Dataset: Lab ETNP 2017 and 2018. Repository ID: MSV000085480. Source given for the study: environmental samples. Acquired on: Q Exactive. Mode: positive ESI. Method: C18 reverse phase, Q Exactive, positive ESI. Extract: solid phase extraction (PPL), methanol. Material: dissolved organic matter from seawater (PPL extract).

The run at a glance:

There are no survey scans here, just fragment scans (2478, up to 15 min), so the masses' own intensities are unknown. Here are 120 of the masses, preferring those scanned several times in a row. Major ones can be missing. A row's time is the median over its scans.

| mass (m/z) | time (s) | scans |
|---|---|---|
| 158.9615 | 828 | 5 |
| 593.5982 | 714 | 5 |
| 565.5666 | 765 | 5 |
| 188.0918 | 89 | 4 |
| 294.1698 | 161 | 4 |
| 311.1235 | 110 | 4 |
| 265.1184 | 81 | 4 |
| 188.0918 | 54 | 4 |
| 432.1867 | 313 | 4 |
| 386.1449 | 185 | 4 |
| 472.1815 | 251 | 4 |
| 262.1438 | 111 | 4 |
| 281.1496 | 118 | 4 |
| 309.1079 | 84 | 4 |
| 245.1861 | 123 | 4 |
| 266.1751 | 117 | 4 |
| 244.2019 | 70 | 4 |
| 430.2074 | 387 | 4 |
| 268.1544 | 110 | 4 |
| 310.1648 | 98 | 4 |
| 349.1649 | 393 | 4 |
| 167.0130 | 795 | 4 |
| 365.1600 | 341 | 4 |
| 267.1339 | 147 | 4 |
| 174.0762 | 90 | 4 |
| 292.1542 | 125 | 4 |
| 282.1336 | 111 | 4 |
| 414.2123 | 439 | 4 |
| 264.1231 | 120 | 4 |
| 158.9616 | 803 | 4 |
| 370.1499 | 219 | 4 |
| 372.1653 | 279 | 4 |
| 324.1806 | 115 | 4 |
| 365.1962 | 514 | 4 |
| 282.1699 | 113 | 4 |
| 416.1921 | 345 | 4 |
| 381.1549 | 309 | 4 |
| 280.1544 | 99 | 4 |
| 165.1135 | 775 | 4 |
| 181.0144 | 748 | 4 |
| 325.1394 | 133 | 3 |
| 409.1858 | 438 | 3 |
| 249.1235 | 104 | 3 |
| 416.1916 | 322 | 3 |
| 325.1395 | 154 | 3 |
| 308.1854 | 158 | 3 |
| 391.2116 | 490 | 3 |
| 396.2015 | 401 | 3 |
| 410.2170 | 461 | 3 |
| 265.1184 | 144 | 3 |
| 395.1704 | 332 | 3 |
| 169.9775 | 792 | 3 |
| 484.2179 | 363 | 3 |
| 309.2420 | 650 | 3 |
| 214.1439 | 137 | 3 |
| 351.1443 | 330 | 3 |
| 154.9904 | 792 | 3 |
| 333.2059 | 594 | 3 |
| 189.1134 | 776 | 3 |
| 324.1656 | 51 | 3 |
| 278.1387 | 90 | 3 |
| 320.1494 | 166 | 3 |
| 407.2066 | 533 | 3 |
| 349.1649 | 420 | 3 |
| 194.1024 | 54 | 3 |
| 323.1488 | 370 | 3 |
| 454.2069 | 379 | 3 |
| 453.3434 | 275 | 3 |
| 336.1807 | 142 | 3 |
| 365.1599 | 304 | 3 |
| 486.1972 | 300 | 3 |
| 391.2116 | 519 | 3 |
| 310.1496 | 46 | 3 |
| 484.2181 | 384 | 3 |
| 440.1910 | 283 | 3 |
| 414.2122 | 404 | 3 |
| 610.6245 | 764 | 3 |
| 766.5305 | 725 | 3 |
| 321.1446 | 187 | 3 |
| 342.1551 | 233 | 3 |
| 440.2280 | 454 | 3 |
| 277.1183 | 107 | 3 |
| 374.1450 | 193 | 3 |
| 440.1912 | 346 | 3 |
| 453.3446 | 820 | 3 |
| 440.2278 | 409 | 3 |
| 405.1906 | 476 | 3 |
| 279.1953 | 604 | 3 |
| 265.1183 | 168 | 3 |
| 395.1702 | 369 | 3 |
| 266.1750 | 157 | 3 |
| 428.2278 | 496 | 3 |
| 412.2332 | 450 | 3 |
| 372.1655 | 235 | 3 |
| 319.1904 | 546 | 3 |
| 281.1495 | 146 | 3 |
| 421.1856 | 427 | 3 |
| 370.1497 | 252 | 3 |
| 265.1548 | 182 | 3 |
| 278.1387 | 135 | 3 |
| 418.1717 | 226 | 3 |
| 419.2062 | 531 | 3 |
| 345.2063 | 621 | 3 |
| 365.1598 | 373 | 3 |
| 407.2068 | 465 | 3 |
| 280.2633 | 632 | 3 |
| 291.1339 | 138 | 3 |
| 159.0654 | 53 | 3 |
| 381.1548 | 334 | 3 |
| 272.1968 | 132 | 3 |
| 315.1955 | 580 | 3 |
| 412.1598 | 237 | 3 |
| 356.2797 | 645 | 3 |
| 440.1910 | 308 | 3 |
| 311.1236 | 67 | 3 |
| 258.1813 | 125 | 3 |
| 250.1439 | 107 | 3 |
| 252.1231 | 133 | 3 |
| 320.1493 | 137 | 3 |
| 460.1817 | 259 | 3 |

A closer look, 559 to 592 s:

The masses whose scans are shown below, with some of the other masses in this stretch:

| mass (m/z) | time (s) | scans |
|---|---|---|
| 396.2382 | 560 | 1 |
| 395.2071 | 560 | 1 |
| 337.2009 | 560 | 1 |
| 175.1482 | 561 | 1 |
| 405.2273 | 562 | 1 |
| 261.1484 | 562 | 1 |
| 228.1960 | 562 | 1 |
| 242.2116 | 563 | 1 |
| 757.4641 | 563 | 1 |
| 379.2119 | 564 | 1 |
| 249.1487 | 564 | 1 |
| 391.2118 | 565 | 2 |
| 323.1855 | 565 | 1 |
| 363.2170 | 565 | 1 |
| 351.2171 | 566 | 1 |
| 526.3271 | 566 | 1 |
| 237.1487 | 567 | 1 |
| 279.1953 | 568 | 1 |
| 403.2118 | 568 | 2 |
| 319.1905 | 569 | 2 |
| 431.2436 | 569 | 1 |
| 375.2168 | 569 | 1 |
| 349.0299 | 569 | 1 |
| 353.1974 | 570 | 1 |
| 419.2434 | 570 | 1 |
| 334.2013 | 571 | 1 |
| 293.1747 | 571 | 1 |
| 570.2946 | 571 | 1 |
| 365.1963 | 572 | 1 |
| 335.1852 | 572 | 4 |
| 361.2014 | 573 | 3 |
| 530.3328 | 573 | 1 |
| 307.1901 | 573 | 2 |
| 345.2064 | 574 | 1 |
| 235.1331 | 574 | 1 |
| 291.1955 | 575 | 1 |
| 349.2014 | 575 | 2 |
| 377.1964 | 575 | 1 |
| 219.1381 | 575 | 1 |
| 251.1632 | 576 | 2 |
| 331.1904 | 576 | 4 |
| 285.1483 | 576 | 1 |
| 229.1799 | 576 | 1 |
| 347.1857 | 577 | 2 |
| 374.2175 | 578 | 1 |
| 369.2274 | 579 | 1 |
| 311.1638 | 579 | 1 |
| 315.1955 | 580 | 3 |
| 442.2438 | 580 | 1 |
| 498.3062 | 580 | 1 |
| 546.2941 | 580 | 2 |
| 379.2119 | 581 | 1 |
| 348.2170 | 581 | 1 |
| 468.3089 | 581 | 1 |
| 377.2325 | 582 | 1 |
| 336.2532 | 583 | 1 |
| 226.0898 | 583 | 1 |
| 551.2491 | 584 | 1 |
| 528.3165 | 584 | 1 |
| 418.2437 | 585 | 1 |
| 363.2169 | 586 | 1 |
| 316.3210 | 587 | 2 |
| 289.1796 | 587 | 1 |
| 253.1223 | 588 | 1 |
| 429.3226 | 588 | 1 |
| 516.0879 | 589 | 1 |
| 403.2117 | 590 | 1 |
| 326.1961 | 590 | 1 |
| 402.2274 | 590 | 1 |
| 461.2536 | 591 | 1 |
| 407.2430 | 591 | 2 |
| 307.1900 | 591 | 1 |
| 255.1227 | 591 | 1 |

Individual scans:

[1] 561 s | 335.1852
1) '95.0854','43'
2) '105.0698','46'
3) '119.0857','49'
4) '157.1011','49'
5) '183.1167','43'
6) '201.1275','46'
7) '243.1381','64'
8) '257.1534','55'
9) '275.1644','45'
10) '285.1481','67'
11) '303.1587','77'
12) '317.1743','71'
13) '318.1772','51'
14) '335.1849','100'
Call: The ion is C19H27O5+. (p = 1.00).
Peaks:
- 95.0854 = C7H11+
- 105.0698 = C8H9+
- 119.0857 = C9H11+
- 157.1011 = C12H13+
- 183.1167 = C14H15+
- 201.1275 = C14H17O+
- 243.1381 = C16H19O2+ (loss of C3H8O3)
- 257.1534 = C17H21O2+ (loss of C2H6O3)
- 275.1644 = C17H23O3+ (loss of C2H4O2)
- 285.1481 = C18H21O3+
- 303.1587 = C18H23O4+ (loss of CH4O)
- 317.1743 = C19H25O4+ (loss of H2O)
- 335.1849 = C19H27O5+ precursor

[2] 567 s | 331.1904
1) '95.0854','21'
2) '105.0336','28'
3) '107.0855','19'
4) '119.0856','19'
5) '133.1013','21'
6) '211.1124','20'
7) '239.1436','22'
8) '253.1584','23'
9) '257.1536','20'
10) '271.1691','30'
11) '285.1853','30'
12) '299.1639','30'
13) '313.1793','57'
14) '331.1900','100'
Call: The ion is C20H27O4+. (p = 1.00).
Peaks:
- 95.0854 = C7H11+
- 105.0336 = C7H5O+
- 107.0855 = C8H11+
- 119.0856 = C9H11+
- 133.1013 = C10H13+
- 211.1124 = C15H15O+
- 239.1436 = C17H19O+ (loss of C3H8O3)
- 253.1584 = C18H21O+ (loss of C2H6O3)
- 257.1536 = C17H21O2+ (loss of C3H6O2)
- 271.1691 = C18H23O2+ (loss of C2H4O2)
- 285.1853 = C19H25O2+ (loss of CH2O2)
- 299.1639 = C19H23O3+ (loss of CH4O)
- 313.1793 = C20H25O3+ (loss of H2O)
- 331.1900 = C20H27O4+ precursor

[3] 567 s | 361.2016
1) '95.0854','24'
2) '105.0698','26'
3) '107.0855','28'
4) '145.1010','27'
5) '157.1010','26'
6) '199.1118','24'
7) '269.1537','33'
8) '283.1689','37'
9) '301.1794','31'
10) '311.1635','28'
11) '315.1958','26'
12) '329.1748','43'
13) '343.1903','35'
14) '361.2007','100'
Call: The ion is C21H29O5+. (p = 1.00).
Peaks:
- 95.0854 = C7H11+
- 105.0698 = C8H9+
- 107.0855 = C8H11+
- 145.1010 = C11H13+
- 157.1010 = C12H13+
- 199.1118 = C14H15O+
- 269.1537 = C18H21O2+ (loss of C3H8O3)
- 283.1689 = C19H23O2+ (loss of C2H6O3)
- 301.1794 = C19H25O3+ (loss of C2H4O2)
- 311.1635 = C20H23O3+
- 315.1958 = C20H27O3+ (loss of CH2O2)
- 329.1748 = C20H25O4+ (loss of CH4O)
- 343.1903 = C21H27O4+ (loss of H2O)
- 361.2007 = C21H29O5+ precursor

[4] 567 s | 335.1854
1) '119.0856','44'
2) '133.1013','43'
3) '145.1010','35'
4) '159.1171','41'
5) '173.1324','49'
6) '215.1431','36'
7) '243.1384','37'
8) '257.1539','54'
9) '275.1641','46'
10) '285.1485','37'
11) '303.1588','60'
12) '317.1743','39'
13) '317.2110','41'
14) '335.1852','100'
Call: The ion is C19H27O5+. (p = 1.00).
Peaks:
- 119.0856 = C9H11+
- 133.1013 = C10H13+
- 145.1010 = C11H13+
- 159.1171 = C12H15+
- 173.1324 = C13H17+
- 215.1431 = C15H19O+
- 243.1384 = C16H19O2+ (loss of C3H8O3)
- 257.1539 = C17H21O2+ (loss of C2H6O3)
- 275.1641 = C17H23O3+ (loss of C2H4O2)
- 285.1485 = C18H21O3+
- 303.1588 = C18H23O4+ (loss of CH4O)
- 317.1743 = C19H25O4+ (loss of H2O)
- 335.1852 = C19H27O5+ precursor

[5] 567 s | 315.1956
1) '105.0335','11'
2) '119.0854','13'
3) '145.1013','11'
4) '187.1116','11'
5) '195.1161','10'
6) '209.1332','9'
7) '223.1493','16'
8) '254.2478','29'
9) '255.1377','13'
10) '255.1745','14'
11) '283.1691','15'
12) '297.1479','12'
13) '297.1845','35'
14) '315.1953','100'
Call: The ion is C20H27O3+. (p = 0.99).
Peaks:
- 105.0335 = C7H5O+
- 119.0854 = C9H11+
- 145.1013 = C11H13+
- 187.1116 = C13H15O+
- 195.1161 = C15H15+
- 209.1332 = C16H17+
- 255.1377 = C17H19O2+ (loss of C3H8O)
- 255.1745 = C18H23O+ (loss of C2H4O2)
- 283.1691 = C19H23O2+ (loss of CH4O)
- 297.1845 = C20H25O2+ (loss of H2O)
- 315.1953 = C20H27O3+ precursor

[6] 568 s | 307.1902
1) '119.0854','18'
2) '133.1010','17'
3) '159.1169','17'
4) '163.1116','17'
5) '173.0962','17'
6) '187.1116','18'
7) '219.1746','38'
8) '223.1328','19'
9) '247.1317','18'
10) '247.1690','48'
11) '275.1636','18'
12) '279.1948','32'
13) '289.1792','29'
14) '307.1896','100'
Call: The ion is C18H27O4+. (p = 1.00).
Peaks:
- 119.0854 = C9H11+
- 133.1010 = C10H13+
- 159.1169 = C12H15+
- 163.1116 = C11H15O+
- 173.0962 = C12H13O+
- 187.1116 = C13H15O+
- 219.1746 = C15H23O+ (loss of C3H4O3)
- 223.1328 = C13H19O3+ (loss of C5H8O)
- 247.1317 = C15H19O3+ (loss of C3H8O)
- 247.1690 = C16H23O2+ (loss of C2H4O2)
- 275.1636 = C17H23O3+ (loss of CH4O)
- 279.1948 = C17H27O3+ (loss of CO)
- 289.1792 = C18H25O3+ (loss of H2O)
- 307.1896 = C18H27O4+ precursor

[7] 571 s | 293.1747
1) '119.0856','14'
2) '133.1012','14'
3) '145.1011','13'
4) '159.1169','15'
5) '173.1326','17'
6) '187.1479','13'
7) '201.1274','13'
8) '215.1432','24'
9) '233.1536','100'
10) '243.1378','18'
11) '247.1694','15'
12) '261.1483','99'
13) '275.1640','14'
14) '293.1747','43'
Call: The ion is C17H25O4+. (p = 1.00).
Peaks:
- 119.0856 = C9H11+
- 133.1012 = C10H13+
- 145.1011 = C11H13+
- 159.1169 = C12H15+
- 173.1326 = C13H17+
- 187.1479 = C14H19+
- 201.1274 = C14H17O+ (loss of C3H8O3)
- 215.1432 = C15H19O+ (loss of C2H6O3)
- 233.1536 = C15H21O2+ (loss of C2H4O2)
- 243.1378 = C16H19O2+
- 247.1694 = C16H23O2+ (loss of CH2O2)
- 261.1483 = C16H21O3+ (loss of CH4O)
- 275.1640 = C17H23O3+ (loss of H2O)
- 293.1747 = C17H25O4+ precursor

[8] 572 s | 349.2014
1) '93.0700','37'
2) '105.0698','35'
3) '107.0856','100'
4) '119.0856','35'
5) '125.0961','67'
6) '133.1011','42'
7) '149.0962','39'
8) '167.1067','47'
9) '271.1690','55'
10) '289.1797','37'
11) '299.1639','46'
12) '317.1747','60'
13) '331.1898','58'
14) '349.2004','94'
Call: The ion is C20H29O5+. (p = 1.00).
Peaks:
- 93.0700 = C7H9+
- 105.0698 = C8H9+
- 107.0856 = C8H11+
- 119.0856 = C9H11+
- 125.0961 = C8H13O+
- 133.1011 = C10H13+
- 149.0962 = C10H13O+
- 167.1067 = C10H15O2+
- 271.1690 = C18H23O2+ (loss of C2H6O3)
- 289.1797 = C18H25O3+ (loss of C2H4O2)
- 299.1639 = C19H23O3+
- 317.1747 = C19H25O4+ (loss of CH4O)
- 331.1898 = C20H27O4+ (loss of H2O)
- 349.2004 = C20H29O5+ precursor

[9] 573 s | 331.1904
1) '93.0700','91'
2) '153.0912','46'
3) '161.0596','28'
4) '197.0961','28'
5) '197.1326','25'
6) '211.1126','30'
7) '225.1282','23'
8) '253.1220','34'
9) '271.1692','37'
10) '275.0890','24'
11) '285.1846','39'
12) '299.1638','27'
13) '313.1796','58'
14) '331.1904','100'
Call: The ion is C20H27O4+. (p = 1.00).
Peaks:
- 93.0700 = C7H9+
- 153.0912 = C9H13O2+
- 161.0596 = C10H9O2+
- 197.0961 = C14H13O+
- 197.1326 = C15H17+
- 211.1126 = C15H15O+
- 225.1282 = C16H17O+
- 253.1220 = C17H17O2+
- 271.1692 = C18H23O2+ (loss of C2H4O2)
- 285.1846 = C19H25O2+ (loss of CH2O2)
- 299.1638 = C19H23O3+ (loss of CH4O)
- 313.1796 = C20H25O3+ (loss of H2O)
- 331.1904 = C20H27O4+ precursor

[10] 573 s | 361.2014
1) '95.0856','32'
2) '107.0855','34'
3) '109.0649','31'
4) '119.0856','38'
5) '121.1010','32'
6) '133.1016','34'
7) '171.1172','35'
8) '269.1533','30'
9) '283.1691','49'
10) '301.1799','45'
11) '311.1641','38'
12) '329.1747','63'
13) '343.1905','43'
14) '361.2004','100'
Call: The ion is C21H29O5+. (p = 1.00).
Peaks:
- 95.0856 = C7H11+
- 107.0855 = C8H11+
- 109.0649 = C7H9O+
- 119.0856 = C9H11+
- 121.1010 = C9H13+
- 133.1016 = C10H13+
- 171.1172 = C13H15+
- 269.1533 = C18H21O2+ (loss of C3H8O3)
- 283.1691 = C19H23O2+ (loss of C2H6O3)
- 301.1799 = C19H25O3+ (loss of C2H4O2)
- 311.1641 = C20H23O3+
- 329.1747 = C20H25O4+ (loss of CH4O)
- 343.1905 = C21H27O4+ (loss of H2O)
- 361.2004 = C21H29O5+ precursor

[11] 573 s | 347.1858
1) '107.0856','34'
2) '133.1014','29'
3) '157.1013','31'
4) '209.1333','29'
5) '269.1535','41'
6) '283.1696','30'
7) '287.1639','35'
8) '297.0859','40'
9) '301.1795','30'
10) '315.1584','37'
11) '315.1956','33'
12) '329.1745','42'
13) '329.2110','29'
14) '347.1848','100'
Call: The ion is C20H27O5+. (p = 1.00).
Peaks:
- 107.0856 = C8H11+
- 133.1014 = C10H13+
- 157.1013 = C12H13+
- 209.1333 = C16H17+
- 269.1535 = C18H21O2+ (loss of C2H6O3)
- 283.1696 = C19H23O2+ (loss of CH2O2 + H2O)
- 287.1639 = C18H23O3+ (loss of C2H4O2)
- 301.1795 = C19H25O3+ (loss of CH2O2)
- 315.1584 = C19H23O4+ (loss of CH4O)
- 329.1745 = C20H25O4+ (loss of H2O)
- 347.1848 = C20H27O5+ precursor
Chance of each structure for C20H26O5 [M+H]+:
- gibberellin A4 methyl ester, C=C1CC23CC1CCC2C12CCC(O)C(C)(C(=O)O1)C2C3C(=O)OC (19%)
- COC12CCC3(C)C(CCC4C5(C)CCCC43OC5=O)(C1)C(=O)C2=O (6%)
- gibberellin A20 methyl ester, C=C1CC23CC1(O)CCC2C12CCCC(C)(C(=O)O1)C2C3C(=O)OC (3%)
- something else (72%)

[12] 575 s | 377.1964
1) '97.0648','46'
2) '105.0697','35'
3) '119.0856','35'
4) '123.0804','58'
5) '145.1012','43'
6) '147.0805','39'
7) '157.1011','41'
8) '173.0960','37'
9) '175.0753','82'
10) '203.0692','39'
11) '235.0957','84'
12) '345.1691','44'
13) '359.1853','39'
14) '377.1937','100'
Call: The ion is C21H29O6+. (p = 1.00).
Peaks:
- 97.0648 = C6H9O+
- 105.0697 = C8H9+
- 119.0856 = C9H11+
- 123.0804 = C8H11O+
- 145.1012 = C11H13+
- 147.0805 = C10H11O+
- 157.1011 = C12H13+
- 173.0960 = C12H13O+
- 175.0753 = C11H11O2+
- 203.0692 = C12H11O3+
- 235.0957 = C13H15O4+
- 345.1691 = C20H25O5+ (loss of CH4O)
- 359.1853 = C21H27O5+ (loss of H2O)
- 377.1937 = C21H29O6+ precursor

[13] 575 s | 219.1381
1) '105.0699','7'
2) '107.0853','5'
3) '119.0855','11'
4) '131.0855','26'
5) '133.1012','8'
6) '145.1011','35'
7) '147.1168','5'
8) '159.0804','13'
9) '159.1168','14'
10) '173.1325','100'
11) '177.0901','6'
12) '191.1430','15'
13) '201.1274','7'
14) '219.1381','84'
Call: The ion is C14H19O2+. (p = 1.00).
Peaks:
- 105.0699 = C8H9+
- 107.0853 = C8H11+
- 119.0855 = C9H11+
- 131.0855 = C10H11+ (loss of C4H8O2)
- 133.1012 = C10H13+ (loss of C4H6O2)
- 145.1011 = C11H13+ (loss of C3H6O2)
- 147.1168 = C11H15+ (loss of C3H4O2)
- 159.0804 = C11H11O+ (loss of C3H8O)
- 159.1168 = C12H15+ (loss of C2H4O2)
- 173.1325 = C13H17+ (loss of CH2O2)
- 177.0901 = C11H13O2+ (loss of C3H6)
- 191.1430 = C13H19O+ (loss of CO)
- 201.1274 = C14H17O+ (loss of H2O)
- 219.1381 = C14H19O2+ precursor

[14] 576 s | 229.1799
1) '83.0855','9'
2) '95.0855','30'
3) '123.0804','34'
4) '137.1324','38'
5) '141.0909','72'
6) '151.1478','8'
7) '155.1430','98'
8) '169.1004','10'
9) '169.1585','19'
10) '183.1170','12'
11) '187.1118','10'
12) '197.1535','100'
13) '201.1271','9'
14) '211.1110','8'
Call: Likely formula C13H24O3 ([M+H]+, ion C13H25O3+). (p = 0.97).
Peaks:
- 83.0855 = C6H11+
- 95.0855 = C7H11+
- 123.0804 = C8H11O+
- 137.1324 = C10H17+ (loss of C3H8O3)
- 141.0909 = C8H13O2+ (loss of C5H12O)
- 151.1478 = C11H19+ (loss of C2H6O3)
- 155.1430 = C10H19O+ (loss of C3H6O2)
- 169.1585 = C11H21O+ (loss of C2H4O2)
- 197.1535 = C12H21O2+ (loss of CH4O)

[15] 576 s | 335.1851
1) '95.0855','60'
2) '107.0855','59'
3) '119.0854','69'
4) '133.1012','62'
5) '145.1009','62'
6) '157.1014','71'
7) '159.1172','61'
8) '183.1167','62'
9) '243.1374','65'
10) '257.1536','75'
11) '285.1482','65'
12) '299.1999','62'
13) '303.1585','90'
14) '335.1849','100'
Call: The ion is C19H27O5+. (p = 0.99).
Peaks:
- 95.0855 = C7H11+
- 107.0855 = C8H11+
- 119.0854 = C9H11+
- 133.1012 = C10H13+
- 145.1009 = C11H13+
- 157.1014 = C12H13+
- 159.1172 = C12H15+
- 183.1167 = C14H15+
- 243.1374 = C16H19O2+ (loss of C3H8O3)
- 257.1536 = C17H21O2+ (loss of C2H6O3)
- 285.1482 = C18H21O3+
- 303.1585 = C18H23O4+ (loss of CH4O)
- 335.1849 = C19H27O5+ precursor

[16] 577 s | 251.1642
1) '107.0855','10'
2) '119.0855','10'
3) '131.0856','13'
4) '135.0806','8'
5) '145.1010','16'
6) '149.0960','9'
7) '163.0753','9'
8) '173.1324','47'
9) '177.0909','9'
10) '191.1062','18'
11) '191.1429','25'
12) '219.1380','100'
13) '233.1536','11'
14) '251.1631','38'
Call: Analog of Methyl jasmonate (CCC=CCC1C(=O)CCC1CC(=O)OC); mass difference +26.0157, +C2H2. Formula C15H22O3, [M+H]+. Most simply C2H2 more (two carbons and a double bond), position undetermined. Treat the relationship as a lead only.
Peaks:
- 107.0855 = C8H11+
- 119.0855 = C9H11+
- 131.0856 = C10H11+
- 135.0806 = C9H11O+
- 145.1010 = C11H13+
- 149.0960 = C10H13O+
- 163.0753 = C10H11O2+ (loss of C5H12O)
- 173.1324 = C13H17+ (loss of C2H6O3)
- 177.0909 = C11H13O2+ (loss of C4H10O)
- 191.1062 = C12H15O2+ (loss of C3H8O)
- 191.1429 = C13H19O+ (loss of C2H4O2)
- 219.1380 = C14H19O2+ (loss of CH4O)
- 233.1536 = C15H21O2+ (loss of H2O)
- 251.1631 = C15H23O3+ precursor

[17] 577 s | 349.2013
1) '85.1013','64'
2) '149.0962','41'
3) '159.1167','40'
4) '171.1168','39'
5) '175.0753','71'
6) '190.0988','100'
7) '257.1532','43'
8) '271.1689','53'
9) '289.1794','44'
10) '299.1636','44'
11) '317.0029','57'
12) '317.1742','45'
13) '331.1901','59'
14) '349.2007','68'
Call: The ion is C20H29O5+. (p = 0.99).
Peaks:
- 85.1013 = C6H13+
- 149.0962 = C10H13O+
- 159.1167 = C12H15+
- 171.1168 = C13H15+
- 175.0753 = C11H11O2+
- 190.0988 = C12H14O2+•
- 257.1532 = C17H21O2+ (loss of C3H8O3)
- 271.1689 = C18H23O2+ (loss of C2H6O3)
- 289.1794 = C18H25O3+ (loss of C2H4O2)
- 299.1636 = C19H23O3+
- 317.1742 = C19H25O4+ (loss of CH4O)
- 331.1901 = C20H27O4+ (loss of H2O)
- 349.2007 = C20H29O5+ precursor

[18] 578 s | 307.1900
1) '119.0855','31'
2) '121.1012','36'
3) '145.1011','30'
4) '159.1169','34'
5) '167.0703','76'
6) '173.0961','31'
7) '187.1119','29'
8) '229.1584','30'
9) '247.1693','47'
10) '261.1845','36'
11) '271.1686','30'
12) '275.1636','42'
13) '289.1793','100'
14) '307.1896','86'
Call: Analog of parthenolide (C=C1C(=O)OC2C1CCC(C)=CCCC1(C)OC21); mass difference +58.0419, +C3H6O. Formula C18H26O4, [M+H]+. The link is tentative.
Peaks:
- 119.0855 = C9H11+
- 121.1012 = C9H13+
- 145.1011 = C11H13+
- 159.1169 = C12H15+
- 173.0961 = C12H13O+
- 187.1119 = C13H15O+
- 229.1584 = C16H21O+ (loss of C2H6O3)
- 247.1693 = C16H23O2+ (loss of C2H4O2)
- 261.1845 = C17H25O2+ (loss of CH2O2)
- 271.1686 = C18H23O2+ (loss of 2 H2O)
- 289.1793 = C18H25O3+ (loss of H2O)
- 307.1896 = C18H27O4+ precursor

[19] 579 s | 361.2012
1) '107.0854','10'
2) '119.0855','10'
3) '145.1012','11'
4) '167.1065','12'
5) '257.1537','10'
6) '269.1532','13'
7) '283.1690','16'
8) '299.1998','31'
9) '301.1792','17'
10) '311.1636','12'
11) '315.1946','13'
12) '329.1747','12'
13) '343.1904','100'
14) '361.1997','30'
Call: The ion is C21H29O5+. (p = 1.00).
Peaks:
- 107.0854 = C8H11+
- 119.0855 = C9H11+
- 145.1012 = C11H13+
- 167.1065 = C10H15O2+
- 257.1537 = C17H21O2+
- 269.1532 = C18H21O2+ (loss of C3H8O3)
- 283.1690 = C19H23O2+ (loss of C2H6O3)
- 299.1998 = C20H27O2+ (loss of CH2O3)
- 301.1792 = C19H25O3+ (loss of C2H4O2)
- 311.1636 = C20H23O3+
- 315.1946 = C20H27O3+ (loss of CH2O2)
- 329.1747 = C20H25O4+ (loss of CH4O)
- 343.1904 = C21H27O4+ (loss of H2O)
- 361.1997 = C21H29O5+ precursor

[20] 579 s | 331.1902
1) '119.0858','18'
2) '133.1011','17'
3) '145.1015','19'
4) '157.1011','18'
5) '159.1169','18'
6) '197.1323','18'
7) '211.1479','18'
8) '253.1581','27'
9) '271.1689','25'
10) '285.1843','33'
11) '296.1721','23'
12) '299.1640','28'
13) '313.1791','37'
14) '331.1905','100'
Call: The ion is C20H27O4+. (p = 0.99).
Peaks:
- 119.0858 = C9H11+
- 133.1011 = C10H13+
- 145.1015 = C11H13+
- 157.1011 = C12H13+
- 159.1169 = C12H15+
- 197.1323 = C15H17+
- 211.1479 = C16H19+
- 253.1581 = C18H21O+ (loss of C2H6O3)
- 271.1689 = C18H23O2+ (loss of C2H4O2)
- 285.1843 = C19H25O2+ (loss of CH2O2)
- 299.1640 = C19H23O3+ (loss of CH4O)
- 313.1791 = C20H25O3+ (loss of H2O)
- 331.1905 = C20H27O4+ precursor

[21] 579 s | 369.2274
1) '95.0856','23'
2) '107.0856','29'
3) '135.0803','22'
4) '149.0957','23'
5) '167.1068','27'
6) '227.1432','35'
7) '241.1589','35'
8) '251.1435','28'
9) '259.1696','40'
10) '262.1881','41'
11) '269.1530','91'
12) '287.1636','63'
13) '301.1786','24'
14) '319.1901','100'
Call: Likely formula C20H32O6 ([M+H]+, ion C20H33O6+). (p = 0.93).
Peaks:
- 95.0856 = C7H11+
- 107.0856 = C8H11+
- 135.0803 = C9H11O+
- 149.0957 = C10H13O+
- 167.1068 = C10H15O2+
- 241.1589 = C17H21O+
- 251.1435 = C18H19O+
- 259.1696 = C17H23O2+
- 269.1530 = C18H21O2+
- 287.1636 = C18H23O3+
- 301.1786 = C19H25O3+
- 319.1901 = C19H27O4+

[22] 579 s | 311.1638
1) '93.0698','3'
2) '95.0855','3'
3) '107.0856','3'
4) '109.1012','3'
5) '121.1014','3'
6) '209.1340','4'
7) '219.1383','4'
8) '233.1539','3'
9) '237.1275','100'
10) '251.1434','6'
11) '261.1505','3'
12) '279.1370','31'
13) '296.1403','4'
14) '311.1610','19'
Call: The ion is C20H23O3+. (p = 1.00).
Peaks:
- 219.1383 = C14H19O2+ (loss of C6H4O)
- 237.1275 = C17H17O+ (loss of C3H6O2)
- 251.1434 = C18H19O+ (loss of C2H4O2)
- 279.1370 = C19H19O2+ (loss of CH4O)
- 311.1610 = C20H23O3+ precursor

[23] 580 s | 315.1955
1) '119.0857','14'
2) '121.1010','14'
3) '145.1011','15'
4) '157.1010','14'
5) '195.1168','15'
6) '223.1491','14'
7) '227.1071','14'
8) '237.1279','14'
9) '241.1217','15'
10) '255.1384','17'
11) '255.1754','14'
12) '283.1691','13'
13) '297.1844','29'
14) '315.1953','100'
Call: The ion is C20H27O3+. (p = 1.00).
Peaks:
- 119.0857 = C9H11+
- 121.1010 = C9H13+
- 145.1011 = C11H13+
- 157.1010 = C12H13+
- 195.1168 = C15H15+
- 223.1491 = C17H19+ (loss of C3H8O3)
- 227.1071 = C15H15O2+ (loss of C5H12O)
- 237.1279 = C17H17O+
- 241.1217 = C16H17O2+ (loss of C4H10O)
- 255.1384 = C17H19O2+ (loss of C3H8O)
- 255.1754 = C18H23O+ (loss of C2H4O2)
- 283.1691 = C19H23O2+ (loss of CH4O)
- 297.1844 = C20H25O2+ (loss of H2O)
- 315.1953 = C20H27O3+ precursor

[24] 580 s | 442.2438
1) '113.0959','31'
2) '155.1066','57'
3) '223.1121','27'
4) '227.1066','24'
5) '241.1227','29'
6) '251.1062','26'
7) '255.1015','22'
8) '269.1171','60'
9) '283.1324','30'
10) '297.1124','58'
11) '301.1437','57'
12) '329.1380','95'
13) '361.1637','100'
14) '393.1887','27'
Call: Likely formula C22H32O8 ([M+NH4]+, ion C22H36NO8+). (p = 0.98).
Peaks:
- 113.0959 = C7H13O+
- 155.1066 = C9H15O2+
- 223.1121 = C16H15O+
- 227.1066 = C15H15O2+
- 241.1227 = C16H17O2+
- 329.1380 = C19H21O5+
- 361.1637 = C20H25O6+
- 393.1887 = C21H29O7+

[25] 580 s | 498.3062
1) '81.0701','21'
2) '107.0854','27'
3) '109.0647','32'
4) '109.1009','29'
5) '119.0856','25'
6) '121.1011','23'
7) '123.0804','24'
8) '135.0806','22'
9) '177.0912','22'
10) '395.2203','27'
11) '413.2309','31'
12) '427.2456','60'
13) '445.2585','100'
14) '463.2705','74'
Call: Likely formula C26H40O8 ([M+NH4]+, ion C26H44NO8+). (p = 0.97).
Peaks:
- 81.0701 = C6H9+
- 107.0854 = C8H11+
- 109.0647 = C7H9O+
- 109.1009 = C8H13+
- 119.0856 = C9H11+
- 121.1011 = C9H13+
- 123.0804 = C8H11O+
- 135.0806 = C9H11O+
- 177.0912 = C11H13O2+
- 395.2203 = C25H31O4+
- 413.2309 = C25H33O5+
- 445.2585 = C26H37O6+ (loss of 2 H2O + NH3)
- 463.2705 = C26H39O7+ (loss of H2O + NH3)

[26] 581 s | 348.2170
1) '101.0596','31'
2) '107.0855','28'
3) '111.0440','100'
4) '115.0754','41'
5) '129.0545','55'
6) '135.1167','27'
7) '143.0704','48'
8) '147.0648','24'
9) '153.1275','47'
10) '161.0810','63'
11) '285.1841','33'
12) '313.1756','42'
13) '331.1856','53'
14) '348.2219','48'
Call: The ion is C20H30NO4+. (p = 0.99).
Peaks:
- 101.0596 = C5H9O2+
- 107.0855 = C8H11+
- 111.0440 = C6H7O2+
- 115.0754 = C6H11O2+
- 129.0545 = C6H9O3+
- 135.1167 = C10H15+
- 143.0704 = C7H11O3+
- 147.0648 = C6H11O4+
- 153.1275 = C10H17O+
- 161.0810 = C7H13O4+
- 285.1841 = C19H25O2+ (loss of CH5NO2)

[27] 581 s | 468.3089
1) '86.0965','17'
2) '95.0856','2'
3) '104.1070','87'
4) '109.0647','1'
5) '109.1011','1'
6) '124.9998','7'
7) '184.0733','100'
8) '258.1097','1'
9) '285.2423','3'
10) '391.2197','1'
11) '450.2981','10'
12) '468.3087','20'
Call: LPC 14:0, C22H46NO7P, [M+H]+; lysophosphatidylcholine by its class-specific fragments.
Peaks:
- 86.0965 = C5H12N+
- 104.1070 = C5H14NO+
- 124.9998 = C2H6O4P+
- 184.0733 = C5H15NO4P+
- 450.2981 = C22H45NO6P+ (loss of H2O)
- 468.3087 = C22H47NO7P+ precursor

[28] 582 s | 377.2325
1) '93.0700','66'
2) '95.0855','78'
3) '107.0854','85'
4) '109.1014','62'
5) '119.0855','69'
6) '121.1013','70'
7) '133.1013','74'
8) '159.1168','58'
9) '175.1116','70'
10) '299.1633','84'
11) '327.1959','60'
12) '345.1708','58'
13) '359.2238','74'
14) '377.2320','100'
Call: The ion is C22H33O5+. (p = 1.00).
Peaks:
- 93.0700 = C7H9+
- 95.0855 = C7H11+
- 107.0854 = C8H11+
- 109.1014 = C8H13+
- 119.0855 = C9H11+
- 121.1013 = C9H13+
- 133.1013 = C10H13+
- 159.1168 = C12H15+
- 175.1116 = C12H15O+
- 299.1633 = C19H23O3+
- 327.1959 = C21H27O3+
- 377.2320 = C22H33O5+ precursor

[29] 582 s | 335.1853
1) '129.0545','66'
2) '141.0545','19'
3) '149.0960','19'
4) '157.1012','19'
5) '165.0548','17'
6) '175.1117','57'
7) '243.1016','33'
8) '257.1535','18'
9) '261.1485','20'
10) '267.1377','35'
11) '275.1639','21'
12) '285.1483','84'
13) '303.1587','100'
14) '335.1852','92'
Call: The ion is C19H27O5+. (p = 1.00).
Peaks:
- 129.0545 = C6H9O3+
- 141.0545 = C7H9O3+
- 149.0960 = C10H13O+
- 157.1012 = C12H13+
- 165.0548 = C9H9O3+
- 175.1117 = C12H15O+
- 257.1535 = C17H21O2+ (loss of C2H6O3)
- 261.1485 = C16H21O3+ (loss of C3H6O2)
- 267.1377 = C18H19O2+
- 275.1639 = C17H23O3+ (loss of C2H4O2)
- 285.1483 = C18H21O3+
- 303.1587 = C18H23O4+ (loss of CH4O)
- 335.1852 = C19H27O5+ precursor

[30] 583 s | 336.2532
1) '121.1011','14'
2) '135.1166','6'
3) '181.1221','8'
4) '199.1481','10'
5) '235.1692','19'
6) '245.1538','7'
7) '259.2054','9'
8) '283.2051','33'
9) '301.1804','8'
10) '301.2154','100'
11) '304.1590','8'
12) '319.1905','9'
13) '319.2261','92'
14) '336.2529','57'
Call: Likely formula C20H30O3 ([M+NH4]+, ion C20H34NO3+). (p = 0.97).
Peaks:
- 121.1011 = C9H13+
- 135.1166 = C10H15+
- 181.1221 = C11H17O2+
- 235.1692 = C15H23O2+
- 259.2054 = C18H27O+ (loss of C2H7NO2)
- 283.2051 = C20H27O+ (loss of 2 H2O + NH3)
- 301.2154 = C20H29O2+ (loss of H2O + NH3)
- 319.2261 = C20H31O3+ (loss of NH3)
- 336.2529 = C20H34NO3+ precursor

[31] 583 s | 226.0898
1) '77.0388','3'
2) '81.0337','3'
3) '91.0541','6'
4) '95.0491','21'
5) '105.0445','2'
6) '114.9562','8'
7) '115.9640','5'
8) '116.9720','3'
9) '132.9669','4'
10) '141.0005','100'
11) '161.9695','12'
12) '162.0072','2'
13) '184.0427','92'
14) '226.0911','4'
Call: Likely formula C11H15NO2S ([M+H]+, ion C11H16NO2S+). (p = 0.93). Likely class: Benzene and substituted derivatives.
Peaks:
- 91.0541 = C7H7+
- 95.0491 = C6H7O+
- 141.0005 = C6H5O2S+ (loss of C5H11N)
- 184.0427 = C8H10NO2S+ (loss of C3H6)
- 226.0911 = C11H16NO2S+ precursor
Chance of each structure for C11H15NO2S [M+H]+:
- N-pent-4-en-2-ylbenzenesulfonamide, C=CCC(C)NS(=O)(=O)c1ccccc1 (17%)
- something else (83%)

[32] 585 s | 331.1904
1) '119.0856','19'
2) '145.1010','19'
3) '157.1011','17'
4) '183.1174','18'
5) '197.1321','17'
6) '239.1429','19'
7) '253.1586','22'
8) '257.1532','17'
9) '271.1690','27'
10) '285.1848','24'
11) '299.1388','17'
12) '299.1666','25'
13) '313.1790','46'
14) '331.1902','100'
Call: The ion is C20H27O4+. (p = 1.00).
Peaks:
- 119.0856 = C9H11+
- 145.1010 = C11H13+
- 157.1011 = C12H13+
- 183.1174 = C14H15+
- 197.1321 = C15H17+
- 239.1429 = C17H19O+ (loss of C3H8O3)
- 253.1586 = C18H21O+ (loss of C2H6O3)
- 257.1532 = C17H21O2+ (loss of C3H6O2)
- 271.1690 = C18H23O2+ (loss of C2H4O2)
- 285.1848 = C19H25O2+ (loss of CH2O2)
- 313.1790 = C20H25O3+ (loss of H2O)
- 331.1902 = C20H27O4+ precursor

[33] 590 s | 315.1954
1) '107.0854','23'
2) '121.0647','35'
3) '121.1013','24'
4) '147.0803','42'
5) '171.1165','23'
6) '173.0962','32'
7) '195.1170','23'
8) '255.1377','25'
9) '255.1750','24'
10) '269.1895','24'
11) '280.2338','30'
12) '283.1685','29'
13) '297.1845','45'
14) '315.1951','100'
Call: The ion is C20H27O3+. (p = 0.99).
Peaks:
- 107.0854 = C8H11+
- 121.0647 = C8H9O+
- 121.1013 = C9H13+
- 147.0803 = C10H11O+
- 171.1165 = C13H15+
- 173.0962 = C12H13O+
- 195.1170 = C15H15+
- 255.1377 = C17H19O2+ (loss of C3H8O)
- 255.1750 = C18H23O+ (loss of C2H4O2)
- 269.1895 = C19H25O+ (loss of CH2O2)
- 283.1685 = C19H23O2+ (loss of CH4O)
- 297.1845 = C20H25O2+ (loss of H2O)
- 315.1951 = C20H27O3+ precursor

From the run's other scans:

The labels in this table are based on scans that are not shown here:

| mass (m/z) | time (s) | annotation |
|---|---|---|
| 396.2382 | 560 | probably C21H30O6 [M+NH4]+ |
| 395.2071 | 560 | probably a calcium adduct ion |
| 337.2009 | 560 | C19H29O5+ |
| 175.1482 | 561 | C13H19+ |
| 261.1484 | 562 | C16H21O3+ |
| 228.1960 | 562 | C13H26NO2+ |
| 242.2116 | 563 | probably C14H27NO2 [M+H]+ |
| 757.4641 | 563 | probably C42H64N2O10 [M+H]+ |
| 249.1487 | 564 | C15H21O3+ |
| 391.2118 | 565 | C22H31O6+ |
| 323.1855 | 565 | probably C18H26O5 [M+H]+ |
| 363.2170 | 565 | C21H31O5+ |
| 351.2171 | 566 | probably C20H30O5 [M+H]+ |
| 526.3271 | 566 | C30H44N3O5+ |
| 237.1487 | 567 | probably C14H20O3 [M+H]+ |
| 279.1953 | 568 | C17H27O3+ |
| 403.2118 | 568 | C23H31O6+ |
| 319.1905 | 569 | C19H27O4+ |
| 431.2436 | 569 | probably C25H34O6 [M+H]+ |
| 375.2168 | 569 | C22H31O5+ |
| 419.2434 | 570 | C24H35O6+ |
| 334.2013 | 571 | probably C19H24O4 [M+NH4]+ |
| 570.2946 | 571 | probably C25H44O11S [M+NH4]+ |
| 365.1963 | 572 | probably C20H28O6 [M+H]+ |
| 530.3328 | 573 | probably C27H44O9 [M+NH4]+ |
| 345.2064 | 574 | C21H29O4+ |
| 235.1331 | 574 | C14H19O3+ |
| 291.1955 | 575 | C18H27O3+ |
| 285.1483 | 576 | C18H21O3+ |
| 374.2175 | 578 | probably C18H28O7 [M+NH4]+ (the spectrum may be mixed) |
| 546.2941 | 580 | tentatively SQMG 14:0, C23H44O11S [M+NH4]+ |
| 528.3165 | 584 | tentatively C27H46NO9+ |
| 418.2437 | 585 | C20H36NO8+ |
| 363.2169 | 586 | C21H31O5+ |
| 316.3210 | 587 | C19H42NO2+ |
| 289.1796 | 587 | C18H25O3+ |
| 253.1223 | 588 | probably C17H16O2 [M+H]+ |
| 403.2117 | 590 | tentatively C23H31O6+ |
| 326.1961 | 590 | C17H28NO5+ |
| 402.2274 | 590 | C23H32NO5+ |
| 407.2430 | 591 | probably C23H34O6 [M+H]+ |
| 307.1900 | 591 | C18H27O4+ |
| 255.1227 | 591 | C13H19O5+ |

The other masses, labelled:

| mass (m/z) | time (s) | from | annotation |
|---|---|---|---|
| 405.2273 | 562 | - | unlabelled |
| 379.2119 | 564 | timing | probably [M+H]+ of the molecule that gives 396.2382 (C21H30O6) |
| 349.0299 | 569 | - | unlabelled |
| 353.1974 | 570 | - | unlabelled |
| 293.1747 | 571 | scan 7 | C17H25O4+ |
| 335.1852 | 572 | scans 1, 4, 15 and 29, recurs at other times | C19H27O5+ (perhaps background, or a peak's tail) |
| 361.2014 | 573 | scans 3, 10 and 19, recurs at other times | C21H29O5+ (perhaps background, or a peak's tail) |
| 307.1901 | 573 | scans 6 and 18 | probably C18H26O4 [M+H]+ |
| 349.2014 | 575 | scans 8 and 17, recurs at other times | C20H29O5+ (perhaps background, or a peak's tail) |
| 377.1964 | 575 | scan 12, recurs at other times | C21H29O6+ (perhaps background, or a peak's tail) |
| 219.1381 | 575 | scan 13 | C14H19O2+ |
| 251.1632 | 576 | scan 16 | probably C15H22O3 [M+H]+ |
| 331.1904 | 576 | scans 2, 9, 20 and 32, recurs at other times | C20H27O4+ (perhaps background, or a peak's tail) |
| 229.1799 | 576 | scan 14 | probably C13H24O3 [M+H]+ |
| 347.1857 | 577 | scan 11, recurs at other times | C20H27O5+ (perhaps background, or a peak's tail) |
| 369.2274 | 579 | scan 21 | probably C20H32O6 [M+H]+ |
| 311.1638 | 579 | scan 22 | C20H23O3+ |
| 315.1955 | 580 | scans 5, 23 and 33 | C20H27O3+ |
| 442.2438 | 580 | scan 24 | probably C22H32O8 [M+NH4]+ |
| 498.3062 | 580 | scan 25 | probably C26H40O8 [M+NH4]+ |
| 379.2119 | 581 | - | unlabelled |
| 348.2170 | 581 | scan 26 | C20H30NO4+ |
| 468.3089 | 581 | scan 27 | LPC 14:0, C22H46NO7P [M+H]+ |
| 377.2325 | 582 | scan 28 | C22H33O5+ |
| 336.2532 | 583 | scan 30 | probably C20H30O3 [M+NH4]+ |
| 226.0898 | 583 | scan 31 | probably C11H15NO2S [M+H]+ |
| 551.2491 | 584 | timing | probably [M+Na]+ of the molecule that gives 546.2941 (tentatively SQMG 14:0) |
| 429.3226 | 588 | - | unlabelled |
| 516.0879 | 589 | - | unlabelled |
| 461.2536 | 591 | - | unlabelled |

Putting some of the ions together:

- At 560 s, 2 masses probably come from one molecule, C21H30O6: 396.2382 [M+NH4]+ and 379.2119 [M+H]+.
- At 580 s, 2 masses probably come from one molecule, tentatively SQMG 14:0 (C23H44O11S): 546.2941 [M+NH4]+ and 551.2491 [M+Na]+.